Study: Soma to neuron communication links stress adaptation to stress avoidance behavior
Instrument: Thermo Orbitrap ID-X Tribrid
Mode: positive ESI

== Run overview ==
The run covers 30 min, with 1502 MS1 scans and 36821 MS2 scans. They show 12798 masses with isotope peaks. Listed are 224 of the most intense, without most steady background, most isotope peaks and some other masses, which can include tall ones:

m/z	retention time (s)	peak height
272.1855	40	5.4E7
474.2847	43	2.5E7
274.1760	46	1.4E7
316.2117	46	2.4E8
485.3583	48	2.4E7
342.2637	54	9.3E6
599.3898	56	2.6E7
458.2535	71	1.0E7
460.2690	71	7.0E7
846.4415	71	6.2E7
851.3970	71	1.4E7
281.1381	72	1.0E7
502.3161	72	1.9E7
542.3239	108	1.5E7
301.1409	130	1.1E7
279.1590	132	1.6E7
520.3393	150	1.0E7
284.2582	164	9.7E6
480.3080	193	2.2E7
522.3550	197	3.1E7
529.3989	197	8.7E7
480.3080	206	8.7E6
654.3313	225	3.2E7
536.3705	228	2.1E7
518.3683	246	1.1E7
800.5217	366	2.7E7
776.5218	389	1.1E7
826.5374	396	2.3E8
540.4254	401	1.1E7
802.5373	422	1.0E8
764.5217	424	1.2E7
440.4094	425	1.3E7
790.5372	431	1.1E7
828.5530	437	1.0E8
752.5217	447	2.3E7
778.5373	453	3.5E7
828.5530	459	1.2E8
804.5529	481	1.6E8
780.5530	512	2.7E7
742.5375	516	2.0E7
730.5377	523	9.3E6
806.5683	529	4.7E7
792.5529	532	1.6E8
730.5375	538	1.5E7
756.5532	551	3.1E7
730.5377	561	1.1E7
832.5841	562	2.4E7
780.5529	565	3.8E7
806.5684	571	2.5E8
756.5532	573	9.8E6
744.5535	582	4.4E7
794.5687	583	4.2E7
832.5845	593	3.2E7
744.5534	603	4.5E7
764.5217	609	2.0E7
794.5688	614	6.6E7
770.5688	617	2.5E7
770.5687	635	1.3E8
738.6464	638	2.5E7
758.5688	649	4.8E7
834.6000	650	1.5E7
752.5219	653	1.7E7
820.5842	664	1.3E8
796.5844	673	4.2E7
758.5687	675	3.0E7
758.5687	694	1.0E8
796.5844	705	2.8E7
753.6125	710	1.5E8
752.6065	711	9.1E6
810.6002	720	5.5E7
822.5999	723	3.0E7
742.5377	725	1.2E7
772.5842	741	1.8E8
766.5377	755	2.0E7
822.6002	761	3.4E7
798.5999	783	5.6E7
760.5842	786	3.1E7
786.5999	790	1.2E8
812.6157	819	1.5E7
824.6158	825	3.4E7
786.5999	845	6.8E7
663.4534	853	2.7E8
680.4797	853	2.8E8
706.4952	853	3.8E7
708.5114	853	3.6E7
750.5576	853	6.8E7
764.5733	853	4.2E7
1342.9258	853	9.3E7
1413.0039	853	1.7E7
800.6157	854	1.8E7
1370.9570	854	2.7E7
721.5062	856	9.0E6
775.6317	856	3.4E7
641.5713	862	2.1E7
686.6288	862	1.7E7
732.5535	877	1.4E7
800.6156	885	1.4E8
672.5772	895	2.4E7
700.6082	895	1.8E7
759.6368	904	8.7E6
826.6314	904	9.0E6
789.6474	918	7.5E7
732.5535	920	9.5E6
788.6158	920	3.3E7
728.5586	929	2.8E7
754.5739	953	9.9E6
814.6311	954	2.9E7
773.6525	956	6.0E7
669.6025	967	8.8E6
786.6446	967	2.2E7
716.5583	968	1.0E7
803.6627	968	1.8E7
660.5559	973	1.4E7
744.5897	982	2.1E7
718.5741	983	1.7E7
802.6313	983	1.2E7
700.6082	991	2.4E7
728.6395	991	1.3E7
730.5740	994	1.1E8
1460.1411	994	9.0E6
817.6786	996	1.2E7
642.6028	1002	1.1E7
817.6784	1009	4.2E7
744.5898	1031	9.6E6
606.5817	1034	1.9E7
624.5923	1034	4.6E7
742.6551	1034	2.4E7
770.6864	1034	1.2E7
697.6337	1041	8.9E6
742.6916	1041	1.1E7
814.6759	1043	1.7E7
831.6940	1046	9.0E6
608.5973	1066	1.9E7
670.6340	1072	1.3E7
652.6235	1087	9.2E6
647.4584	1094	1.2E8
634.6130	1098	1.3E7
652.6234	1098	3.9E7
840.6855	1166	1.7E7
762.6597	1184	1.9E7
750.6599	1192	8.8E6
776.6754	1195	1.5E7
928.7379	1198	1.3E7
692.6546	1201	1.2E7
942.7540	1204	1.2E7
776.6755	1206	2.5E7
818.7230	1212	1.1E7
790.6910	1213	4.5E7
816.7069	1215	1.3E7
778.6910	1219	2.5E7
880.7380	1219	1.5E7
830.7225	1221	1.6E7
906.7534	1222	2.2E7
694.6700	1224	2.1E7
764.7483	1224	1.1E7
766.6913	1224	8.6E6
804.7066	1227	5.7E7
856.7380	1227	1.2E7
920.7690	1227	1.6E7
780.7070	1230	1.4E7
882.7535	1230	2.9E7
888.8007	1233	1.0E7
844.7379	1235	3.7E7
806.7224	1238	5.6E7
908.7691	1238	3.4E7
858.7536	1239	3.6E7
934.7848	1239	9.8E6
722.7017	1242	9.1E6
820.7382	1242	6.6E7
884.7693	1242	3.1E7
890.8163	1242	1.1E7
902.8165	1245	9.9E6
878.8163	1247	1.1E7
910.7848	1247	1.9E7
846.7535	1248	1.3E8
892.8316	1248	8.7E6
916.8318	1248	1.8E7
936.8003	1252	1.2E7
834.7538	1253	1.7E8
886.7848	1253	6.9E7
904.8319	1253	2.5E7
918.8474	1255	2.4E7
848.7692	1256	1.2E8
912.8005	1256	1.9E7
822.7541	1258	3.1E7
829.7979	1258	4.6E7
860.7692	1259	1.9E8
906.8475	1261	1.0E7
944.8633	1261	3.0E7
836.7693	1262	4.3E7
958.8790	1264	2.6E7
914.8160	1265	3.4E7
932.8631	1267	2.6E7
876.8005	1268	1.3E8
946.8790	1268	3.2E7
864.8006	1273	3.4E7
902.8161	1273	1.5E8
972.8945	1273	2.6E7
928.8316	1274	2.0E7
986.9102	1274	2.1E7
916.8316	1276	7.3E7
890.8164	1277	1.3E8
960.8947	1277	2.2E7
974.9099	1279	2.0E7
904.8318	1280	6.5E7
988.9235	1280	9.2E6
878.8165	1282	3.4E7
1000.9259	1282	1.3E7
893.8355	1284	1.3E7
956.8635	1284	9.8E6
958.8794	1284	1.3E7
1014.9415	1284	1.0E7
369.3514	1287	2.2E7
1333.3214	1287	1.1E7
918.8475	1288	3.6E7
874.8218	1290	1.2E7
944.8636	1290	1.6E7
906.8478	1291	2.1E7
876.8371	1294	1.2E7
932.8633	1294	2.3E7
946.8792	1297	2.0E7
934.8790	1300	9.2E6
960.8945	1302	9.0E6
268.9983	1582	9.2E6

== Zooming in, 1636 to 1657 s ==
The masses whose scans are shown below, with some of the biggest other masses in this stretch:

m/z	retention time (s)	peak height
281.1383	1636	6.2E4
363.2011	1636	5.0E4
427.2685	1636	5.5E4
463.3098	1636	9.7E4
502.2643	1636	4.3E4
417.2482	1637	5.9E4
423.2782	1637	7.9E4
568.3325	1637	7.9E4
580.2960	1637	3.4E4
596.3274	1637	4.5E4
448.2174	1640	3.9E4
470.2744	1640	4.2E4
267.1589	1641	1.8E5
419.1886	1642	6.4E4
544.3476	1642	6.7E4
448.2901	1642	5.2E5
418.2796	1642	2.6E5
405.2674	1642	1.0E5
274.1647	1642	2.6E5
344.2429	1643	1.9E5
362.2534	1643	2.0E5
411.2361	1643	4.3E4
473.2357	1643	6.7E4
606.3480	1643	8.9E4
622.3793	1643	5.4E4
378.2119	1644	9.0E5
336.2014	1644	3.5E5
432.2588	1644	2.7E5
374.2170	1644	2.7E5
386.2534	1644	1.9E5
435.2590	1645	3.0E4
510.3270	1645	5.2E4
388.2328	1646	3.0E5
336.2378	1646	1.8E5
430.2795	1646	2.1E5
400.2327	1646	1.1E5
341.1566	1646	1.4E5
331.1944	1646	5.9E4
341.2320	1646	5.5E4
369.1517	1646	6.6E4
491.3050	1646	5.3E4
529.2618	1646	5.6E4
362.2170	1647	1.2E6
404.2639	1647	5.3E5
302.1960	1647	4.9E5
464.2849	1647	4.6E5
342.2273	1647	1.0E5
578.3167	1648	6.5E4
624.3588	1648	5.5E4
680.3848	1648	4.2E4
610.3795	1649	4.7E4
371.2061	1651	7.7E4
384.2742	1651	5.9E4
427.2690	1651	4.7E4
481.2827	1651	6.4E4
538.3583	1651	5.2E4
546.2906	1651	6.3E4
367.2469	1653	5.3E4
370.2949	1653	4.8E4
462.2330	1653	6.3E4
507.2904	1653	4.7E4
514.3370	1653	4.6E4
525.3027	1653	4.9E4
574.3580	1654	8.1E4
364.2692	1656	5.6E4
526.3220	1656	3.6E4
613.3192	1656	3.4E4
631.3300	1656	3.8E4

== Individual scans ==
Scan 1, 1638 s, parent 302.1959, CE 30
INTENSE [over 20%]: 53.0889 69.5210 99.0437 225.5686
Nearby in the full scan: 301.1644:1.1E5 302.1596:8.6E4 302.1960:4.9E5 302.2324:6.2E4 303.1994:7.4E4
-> The ion is C15H28NO5+. This scan alone may not settle the call. Much of the strong signal is not assigned to this ion.

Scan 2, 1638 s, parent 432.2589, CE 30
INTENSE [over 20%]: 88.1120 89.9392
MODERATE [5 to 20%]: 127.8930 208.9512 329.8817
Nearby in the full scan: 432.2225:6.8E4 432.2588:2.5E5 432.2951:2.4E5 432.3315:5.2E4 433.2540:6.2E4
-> Best ion formula, uncertain: C21H38NO8+. This scan alone may not settle the call. The spectrum may be mixed.
Peaks:
  m/z 88.1120 C5H14N+

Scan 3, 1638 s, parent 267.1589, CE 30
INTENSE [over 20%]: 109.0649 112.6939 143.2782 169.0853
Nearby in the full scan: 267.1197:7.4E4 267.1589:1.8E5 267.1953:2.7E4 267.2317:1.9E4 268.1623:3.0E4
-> The ion is C15H23O4+. This scan alone may not settle the call.
Peaks:
  m/z 109.0649 C7H9O+
  m/z 169.0853 C9H13O3+

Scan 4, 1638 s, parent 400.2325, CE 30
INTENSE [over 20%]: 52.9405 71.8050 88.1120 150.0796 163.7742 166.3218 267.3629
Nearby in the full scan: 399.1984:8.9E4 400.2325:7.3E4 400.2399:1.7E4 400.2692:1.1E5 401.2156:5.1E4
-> Best ion formula, uncertain: C20H34NO7+. This scan alone may not settle the call. Much of the strong signal is not assigned to this ion. The spectrum may be mixed.

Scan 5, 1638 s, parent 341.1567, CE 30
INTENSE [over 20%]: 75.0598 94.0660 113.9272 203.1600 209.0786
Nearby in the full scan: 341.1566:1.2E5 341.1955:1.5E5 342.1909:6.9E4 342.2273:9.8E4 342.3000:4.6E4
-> The ion is C15H26NaO7+. Another ion of the same compound would help confirm this. Much of the strong signal is not assigned to this ion. The spectrum may be mixed.

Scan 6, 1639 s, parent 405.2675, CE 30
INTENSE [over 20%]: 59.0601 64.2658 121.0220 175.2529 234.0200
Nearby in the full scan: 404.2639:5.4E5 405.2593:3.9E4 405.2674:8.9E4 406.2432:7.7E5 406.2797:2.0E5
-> Best ion formula, uncertain: C20H38NO7+. What was isolated is the M+1 isotope of that ion. The spectrum may be mixed.

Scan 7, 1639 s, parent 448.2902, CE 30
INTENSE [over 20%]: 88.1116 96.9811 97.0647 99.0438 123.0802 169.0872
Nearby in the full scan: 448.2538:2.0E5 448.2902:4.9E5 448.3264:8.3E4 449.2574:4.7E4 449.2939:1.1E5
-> Best ion formula, uncertain: C22H42NO8+.
Peaks:
  m/z 88.1116 C5H14N+
  m/z 97.0647 C6H9O+
  m/z 99.0438 C5H7O2+
  m/z 123.0802 C8H11O+

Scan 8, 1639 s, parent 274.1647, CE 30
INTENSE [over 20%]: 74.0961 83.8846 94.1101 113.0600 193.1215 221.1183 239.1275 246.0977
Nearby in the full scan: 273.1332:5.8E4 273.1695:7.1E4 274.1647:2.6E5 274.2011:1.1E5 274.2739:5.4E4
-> The ion is C13H24NO5+. This scan alone may not settle the call.
Peaks:
  m/z 74.0961 C4H12N+
  m/z 113.0600 C6H9O2+
  m/z 193.1215 C12H17O2+
  m/z 239.1275 C13H19O4+

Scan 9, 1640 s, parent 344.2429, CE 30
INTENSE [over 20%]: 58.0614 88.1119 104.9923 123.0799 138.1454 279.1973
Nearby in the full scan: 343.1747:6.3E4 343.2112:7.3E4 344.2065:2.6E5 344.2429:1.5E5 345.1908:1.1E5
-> Best ion formula, uncertain: C18H34NO5+. The spectrum may be mixed.

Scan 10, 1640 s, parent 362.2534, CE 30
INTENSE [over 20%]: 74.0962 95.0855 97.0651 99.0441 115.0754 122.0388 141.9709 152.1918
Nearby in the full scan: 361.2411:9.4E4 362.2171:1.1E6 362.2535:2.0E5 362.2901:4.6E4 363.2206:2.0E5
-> Best ion formula, uncertain: C18H36NO6+. This scan alone may not settle the call. The spectrum may be mixed.
Peaks:
  m/z 74.0962 C4H12N+
  m/z 95.0855 C7H11+
  m/z 97.0651 C6H9O+
  m/z 99.0441 C5H7O2+
  m/z 115.0754 C6H11O2+

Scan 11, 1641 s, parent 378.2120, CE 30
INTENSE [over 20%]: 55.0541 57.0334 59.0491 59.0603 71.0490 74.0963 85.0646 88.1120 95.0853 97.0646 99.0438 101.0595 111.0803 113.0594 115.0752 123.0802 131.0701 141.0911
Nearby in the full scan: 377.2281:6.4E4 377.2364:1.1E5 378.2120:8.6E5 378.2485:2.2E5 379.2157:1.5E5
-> The ion is C17H32NO8+.
Peaks:
  m/z 55.0541 C4H7+
  m/z 57.0334 C3H5O+
  m/z 59.0491 C3H7O+
  m/z 71.0490 C4H7O+
  m/z 85.0646 C5H9O+
  m/z 95.0853 C7H11+
  m/z 97.0646 C6H9O+
  m/z 99.0438 C5H7O2+
  m/z 101.0595 C5H9O2+
  m/z 111.0803 C7H11O+
  m/z 113.0594 C6H9O2+
  m/z 115.0752 C6H11O2+
  m/z 123.0802 C8H11O+
  m/z 131.0701 C6H11O3+
  m/z 141.0911 C8H13O2+

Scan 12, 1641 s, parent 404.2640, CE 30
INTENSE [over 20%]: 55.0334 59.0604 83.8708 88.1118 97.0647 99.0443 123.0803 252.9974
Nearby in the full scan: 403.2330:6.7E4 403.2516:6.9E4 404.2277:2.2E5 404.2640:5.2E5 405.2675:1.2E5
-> Best ion formula, uncertain: C20H38NO7+. This scan alone may not settle the call.
Peaks:
  m/z 88.1118 C5H14N+
  m/z 97.0647 C6H9O+
  m/z 99.0443 C5H7O2+
  m/z 123.0803 C8H11O+

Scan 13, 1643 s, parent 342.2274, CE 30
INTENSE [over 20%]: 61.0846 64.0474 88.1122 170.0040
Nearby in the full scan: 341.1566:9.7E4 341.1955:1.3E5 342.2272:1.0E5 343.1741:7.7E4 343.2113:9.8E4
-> Best ion formula, uncertain: C18H32NO5+. Another ion of the same compound would help confirm this. Much of the strong signal is not assigned to this ion. The spectrum may be mixed.

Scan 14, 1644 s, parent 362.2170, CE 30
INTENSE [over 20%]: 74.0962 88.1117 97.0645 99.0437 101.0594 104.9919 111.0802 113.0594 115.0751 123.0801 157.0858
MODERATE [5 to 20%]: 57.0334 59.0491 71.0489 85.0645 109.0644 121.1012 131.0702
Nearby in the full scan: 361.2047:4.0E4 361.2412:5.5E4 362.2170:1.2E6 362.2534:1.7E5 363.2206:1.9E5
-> Best ion formula, uncertain: C17H32NO7+.
Peaks:
  m/z 57.0334 C3H5O+
  m/z 59.0491 C3H7O+
  m/z 71.0489 C4H7O+
  m/z 85.0645 C5H9O+
  m/z 97.0645 C6H9O+
  m/z 99.0437 C5H7O2+
  m/z 101.0594 C5H9O2+
  m/z 109.0644 C7H9O+
  m/z 111.0802 C7H11O+
  m/z 113.0594 C6H9O2+
  m/z 115.0751 C6H11O2+
  m/z 121.1012 C9H13+
  m/z 123.0801 C8H11O+
  m/z 131.0702 C6H11O3+
  m/z 157.0858 C8H13O3+

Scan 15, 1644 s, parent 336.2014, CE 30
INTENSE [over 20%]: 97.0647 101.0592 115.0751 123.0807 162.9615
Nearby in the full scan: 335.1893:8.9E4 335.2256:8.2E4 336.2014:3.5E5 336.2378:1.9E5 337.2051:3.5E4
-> The ion is C15H30NO7+.
Peaks:
  m/z 97.0647 C6H9O+
  m/z 101.0592 C5H9O2+
  m/z 115.0751 C6H11O2+
  m/z 123.0807 C8H11O+
Chance of each structure for C15H26O7 [M+NH4]+:
  5% CC1(C)OCC(COCC(=O)COCC2COC(C)(C)O2)O1
  4% COC1CC(OC2CCC(O)C(C)O2)C(OC(C)=O)C(C)O1
  4% CC1(C)OCC(C2OC(C)(C)OC2C2OC(C)(C)OC2O)O1
  4% 1,3-bis[(2,2-dimethyl-1,3-dioxan-5-yl)oxy]propan-2-one, CC1(C)OCC(OCC(=O)COC2COC(C)(C)OC2)CO1
  83% other

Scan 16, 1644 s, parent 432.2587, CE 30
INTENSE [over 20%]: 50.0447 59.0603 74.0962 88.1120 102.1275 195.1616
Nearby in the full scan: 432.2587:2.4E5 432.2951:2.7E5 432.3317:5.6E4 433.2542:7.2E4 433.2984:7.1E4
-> Best ion formula, uncertain: C21H38NO8+. This scan alone may not settle the call. The spectrum may be mixed.
Peaks:
  m/z 74.0962 C4H12N+
  m/z 88.1120 C5H14N+
  m/z 102.1275 C6H16N+

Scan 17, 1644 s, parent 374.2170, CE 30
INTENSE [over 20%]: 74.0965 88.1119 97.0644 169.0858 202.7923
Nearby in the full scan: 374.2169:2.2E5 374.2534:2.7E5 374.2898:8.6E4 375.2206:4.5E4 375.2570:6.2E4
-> Best ion formula, uncertain: C18H32NO7+. The spectrum may be mixed.
Peaks:
  m/z 74.0965 C4H12N+
  m/z 88.1119 C5H14N+
  m/z 97.0644 C6H9O+
  m/z 169.0858 C9H13O3+

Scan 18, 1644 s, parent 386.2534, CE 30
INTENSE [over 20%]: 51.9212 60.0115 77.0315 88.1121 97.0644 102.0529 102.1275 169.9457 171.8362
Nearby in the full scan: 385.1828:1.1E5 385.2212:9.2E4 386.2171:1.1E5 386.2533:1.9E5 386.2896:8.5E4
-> Best ion formula, uncertain: C20H36NO6+. The spectrum may be mixed.
Peaks:
  m/z 88.1121 C5H14N+
  m/z 97.0644 C6H9O+
  m/z 102.1275 C6H16N+

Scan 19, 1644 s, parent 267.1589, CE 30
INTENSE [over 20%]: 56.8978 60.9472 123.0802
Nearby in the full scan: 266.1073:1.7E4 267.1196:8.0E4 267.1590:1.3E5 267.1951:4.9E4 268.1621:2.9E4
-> Best ion formula, uncertain: C15H23O4+. The spectrum may be mixed.

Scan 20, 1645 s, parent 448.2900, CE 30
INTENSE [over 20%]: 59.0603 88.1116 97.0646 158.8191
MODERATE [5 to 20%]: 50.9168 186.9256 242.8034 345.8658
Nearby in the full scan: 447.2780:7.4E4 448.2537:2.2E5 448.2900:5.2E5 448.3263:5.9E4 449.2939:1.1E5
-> The ion is C22H42NO8+. This scan alone may not settle the call.
Peaks:
  m/z 97.0646 C6H9O+

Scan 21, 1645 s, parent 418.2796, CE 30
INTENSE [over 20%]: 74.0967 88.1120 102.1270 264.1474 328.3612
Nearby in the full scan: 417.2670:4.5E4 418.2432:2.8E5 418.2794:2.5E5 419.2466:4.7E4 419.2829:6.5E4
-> Best ion formula, uncertain: C21H40NO7+. This scan alone may not settle the call. The spectrum may be mixed.
Peaks:
  m/z 74.0967 C4H12N+
  m/z 88.1120 C5H14N+
  m/z 102.1270 C6H16N+

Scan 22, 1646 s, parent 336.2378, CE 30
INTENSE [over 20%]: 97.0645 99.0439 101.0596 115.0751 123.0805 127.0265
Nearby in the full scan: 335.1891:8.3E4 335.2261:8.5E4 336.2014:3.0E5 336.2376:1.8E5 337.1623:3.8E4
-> The ion is C16H34NO6+.
Peaks:
  m/z 97.0645 C6H9O+
  m/z 99.0439 C5H7O2+
  m/z 101.0596 C5H9O2+
  m/z 115.0751 C6H11O2+
  m/z 123.0805 C8H11O+

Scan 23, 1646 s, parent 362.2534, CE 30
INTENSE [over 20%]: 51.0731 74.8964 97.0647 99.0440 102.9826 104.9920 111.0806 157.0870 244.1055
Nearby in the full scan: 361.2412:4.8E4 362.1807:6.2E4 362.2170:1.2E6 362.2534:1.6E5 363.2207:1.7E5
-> Best ion formula, uncertain: C18H36NO6+. This scan alone may not settle the call. The spectrum may be mixed.

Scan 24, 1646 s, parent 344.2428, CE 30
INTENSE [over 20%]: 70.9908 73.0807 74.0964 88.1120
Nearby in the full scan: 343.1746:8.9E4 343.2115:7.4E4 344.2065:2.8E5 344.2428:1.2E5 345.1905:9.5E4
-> Best ion formula, uncertain: C18H34NO5+. This scan alone may not settle the call. The spectrum may be mixed.
Peaks:
  m/z 74.0964 C4H12N+
  m/z 88.1120 C5H14N+

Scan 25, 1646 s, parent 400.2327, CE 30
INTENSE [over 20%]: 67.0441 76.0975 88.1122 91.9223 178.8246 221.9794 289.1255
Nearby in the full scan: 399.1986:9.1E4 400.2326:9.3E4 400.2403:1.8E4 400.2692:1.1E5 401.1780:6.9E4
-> Best ion formula, uncertain: C20H34NO7+. This scan alone may not settle the call. Much of the strong signal is not assigned to this ion. The spectrum may be mixed.

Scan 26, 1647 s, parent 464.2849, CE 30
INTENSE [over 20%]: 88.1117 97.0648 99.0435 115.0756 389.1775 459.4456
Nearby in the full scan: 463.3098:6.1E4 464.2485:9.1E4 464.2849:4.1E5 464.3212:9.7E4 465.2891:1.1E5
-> Best ion formula, uncertain: C22H42NO9+. This scan alone may not settle the call.
Peaks:
  m/z 97.0648 C6H9O+
  m/z 99.0435 C5H7O2+
  m/z 115.0756 C6H11O2+

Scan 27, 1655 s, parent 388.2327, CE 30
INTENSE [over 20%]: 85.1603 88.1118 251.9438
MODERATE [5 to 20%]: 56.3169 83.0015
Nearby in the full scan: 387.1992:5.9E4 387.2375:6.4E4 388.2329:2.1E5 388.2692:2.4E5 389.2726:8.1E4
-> Best ion formula, uncertain: C19H34NO7+. Another ion of the same compound would help confirm this. The spectrum may be mixed.
Peaks:
  m/z 88.1118 C5H14N+

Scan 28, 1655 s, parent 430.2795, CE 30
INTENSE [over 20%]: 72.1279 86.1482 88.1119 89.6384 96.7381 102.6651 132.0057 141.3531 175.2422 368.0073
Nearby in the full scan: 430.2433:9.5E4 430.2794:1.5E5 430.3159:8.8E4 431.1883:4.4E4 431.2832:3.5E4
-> Best ion formula, uncertain: C22H40NO7+. Another ion of the same compound would help confirm this. Much of the strong signal is not assigned to this ion. The spectrum may be mixed.

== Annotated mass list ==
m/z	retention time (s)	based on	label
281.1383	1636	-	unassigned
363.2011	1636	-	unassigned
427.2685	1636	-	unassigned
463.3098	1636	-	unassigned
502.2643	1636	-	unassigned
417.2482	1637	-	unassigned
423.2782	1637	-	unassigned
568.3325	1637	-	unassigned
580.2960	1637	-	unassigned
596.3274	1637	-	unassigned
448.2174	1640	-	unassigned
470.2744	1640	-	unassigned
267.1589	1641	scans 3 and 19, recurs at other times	probably C15H23O4+ (perhaps background, or a peak's tail)
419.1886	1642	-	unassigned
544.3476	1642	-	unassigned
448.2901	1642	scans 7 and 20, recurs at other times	tentatively C22H42NO8+ (perhaps background, or a peak's tail)
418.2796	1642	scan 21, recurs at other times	tentatively C21H40NO7+ (the spectrum may be mixed) (perhaps background, or a peak's tail)
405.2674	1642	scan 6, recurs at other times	perhaps an isotope peak of C20H38NO7+ (perhaps background, or a peak's tail)
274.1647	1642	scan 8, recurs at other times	probably C13H24NO5+ (perhaps background, or a peak's tail)
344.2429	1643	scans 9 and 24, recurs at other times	tentatively C18H34NO5+ (the spectrum may be mixed) (perhaps background, or a peak's tail)
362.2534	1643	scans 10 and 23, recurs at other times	tentatively C18H36NO6+ (the spectrum may be mixed) (perhaps background, or a peak's tail)
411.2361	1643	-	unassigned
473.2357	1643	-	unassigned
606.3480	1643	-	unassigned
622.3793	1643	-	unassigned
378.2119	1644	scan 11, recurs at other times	C17H32NO8+ (perhaps background, or a peak's tail)
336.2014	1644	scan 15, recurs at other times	C15H30NO7+ (perhaps background, or a peak's tail)
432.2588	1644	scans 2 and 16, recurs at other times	tentatively C21H38NO8+ (the spectrum may be mixed) (perhaps background, or a peak's tail)
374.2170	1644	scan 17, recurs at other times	tentatively C18H32NO7+ (the spectrum may be mixed) (perhaps background, or a peak's tail)
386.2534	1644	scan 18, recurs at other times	tentatively C20H36NO6+ (the spectrum may be mixed) (perhaps background, or a peak's tail)
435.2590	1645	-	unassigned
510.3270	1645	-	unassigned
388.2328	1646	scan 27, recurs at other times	tentatively C19H34NO7+ (the spectrum may be mixed) (perhaps background, or a peak's tail)
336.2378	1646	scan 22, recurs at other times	C16H34NO6+ (perhaps background, or a peak's tail)
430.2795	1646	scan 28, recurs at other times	tentatively C22H40NO7+ (the spectrum may be mixed) (perhaps background, or a peak's tail)
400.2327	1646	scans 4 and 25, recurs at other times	tentatively C20H34NO7+ (the spectrum may be mixed) (perhaps background, or a peak's tail)
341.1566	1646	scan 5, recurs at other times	probably C15H26NaO7+ (the spectrum may be mixed) (perhaps background, or a peak's tail)
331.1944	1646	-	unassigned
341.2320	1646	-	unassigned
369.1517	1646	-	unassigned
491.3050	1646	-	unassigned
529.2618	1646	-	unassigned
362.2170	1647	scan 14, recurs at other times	tentatively C17H32NO7+ (perhaps background, or a peak's tail)
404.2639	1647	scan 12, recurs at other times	tentatively C20H38NO7+ (perhaps background, or a peak's tail)
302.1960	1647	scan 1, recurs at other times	probably C15H28NO5+ (the spectrum may be mixed) (perhaps background, or a peak's tail)
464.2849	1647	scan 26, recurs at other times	tentatively C22H42NO9+ (perhaps background, or a peak's tail)
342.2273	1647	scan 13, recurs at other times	tentatively C18H32NO5+ (the spectrum may be mixed) (perhaps background, or a peak's tail)
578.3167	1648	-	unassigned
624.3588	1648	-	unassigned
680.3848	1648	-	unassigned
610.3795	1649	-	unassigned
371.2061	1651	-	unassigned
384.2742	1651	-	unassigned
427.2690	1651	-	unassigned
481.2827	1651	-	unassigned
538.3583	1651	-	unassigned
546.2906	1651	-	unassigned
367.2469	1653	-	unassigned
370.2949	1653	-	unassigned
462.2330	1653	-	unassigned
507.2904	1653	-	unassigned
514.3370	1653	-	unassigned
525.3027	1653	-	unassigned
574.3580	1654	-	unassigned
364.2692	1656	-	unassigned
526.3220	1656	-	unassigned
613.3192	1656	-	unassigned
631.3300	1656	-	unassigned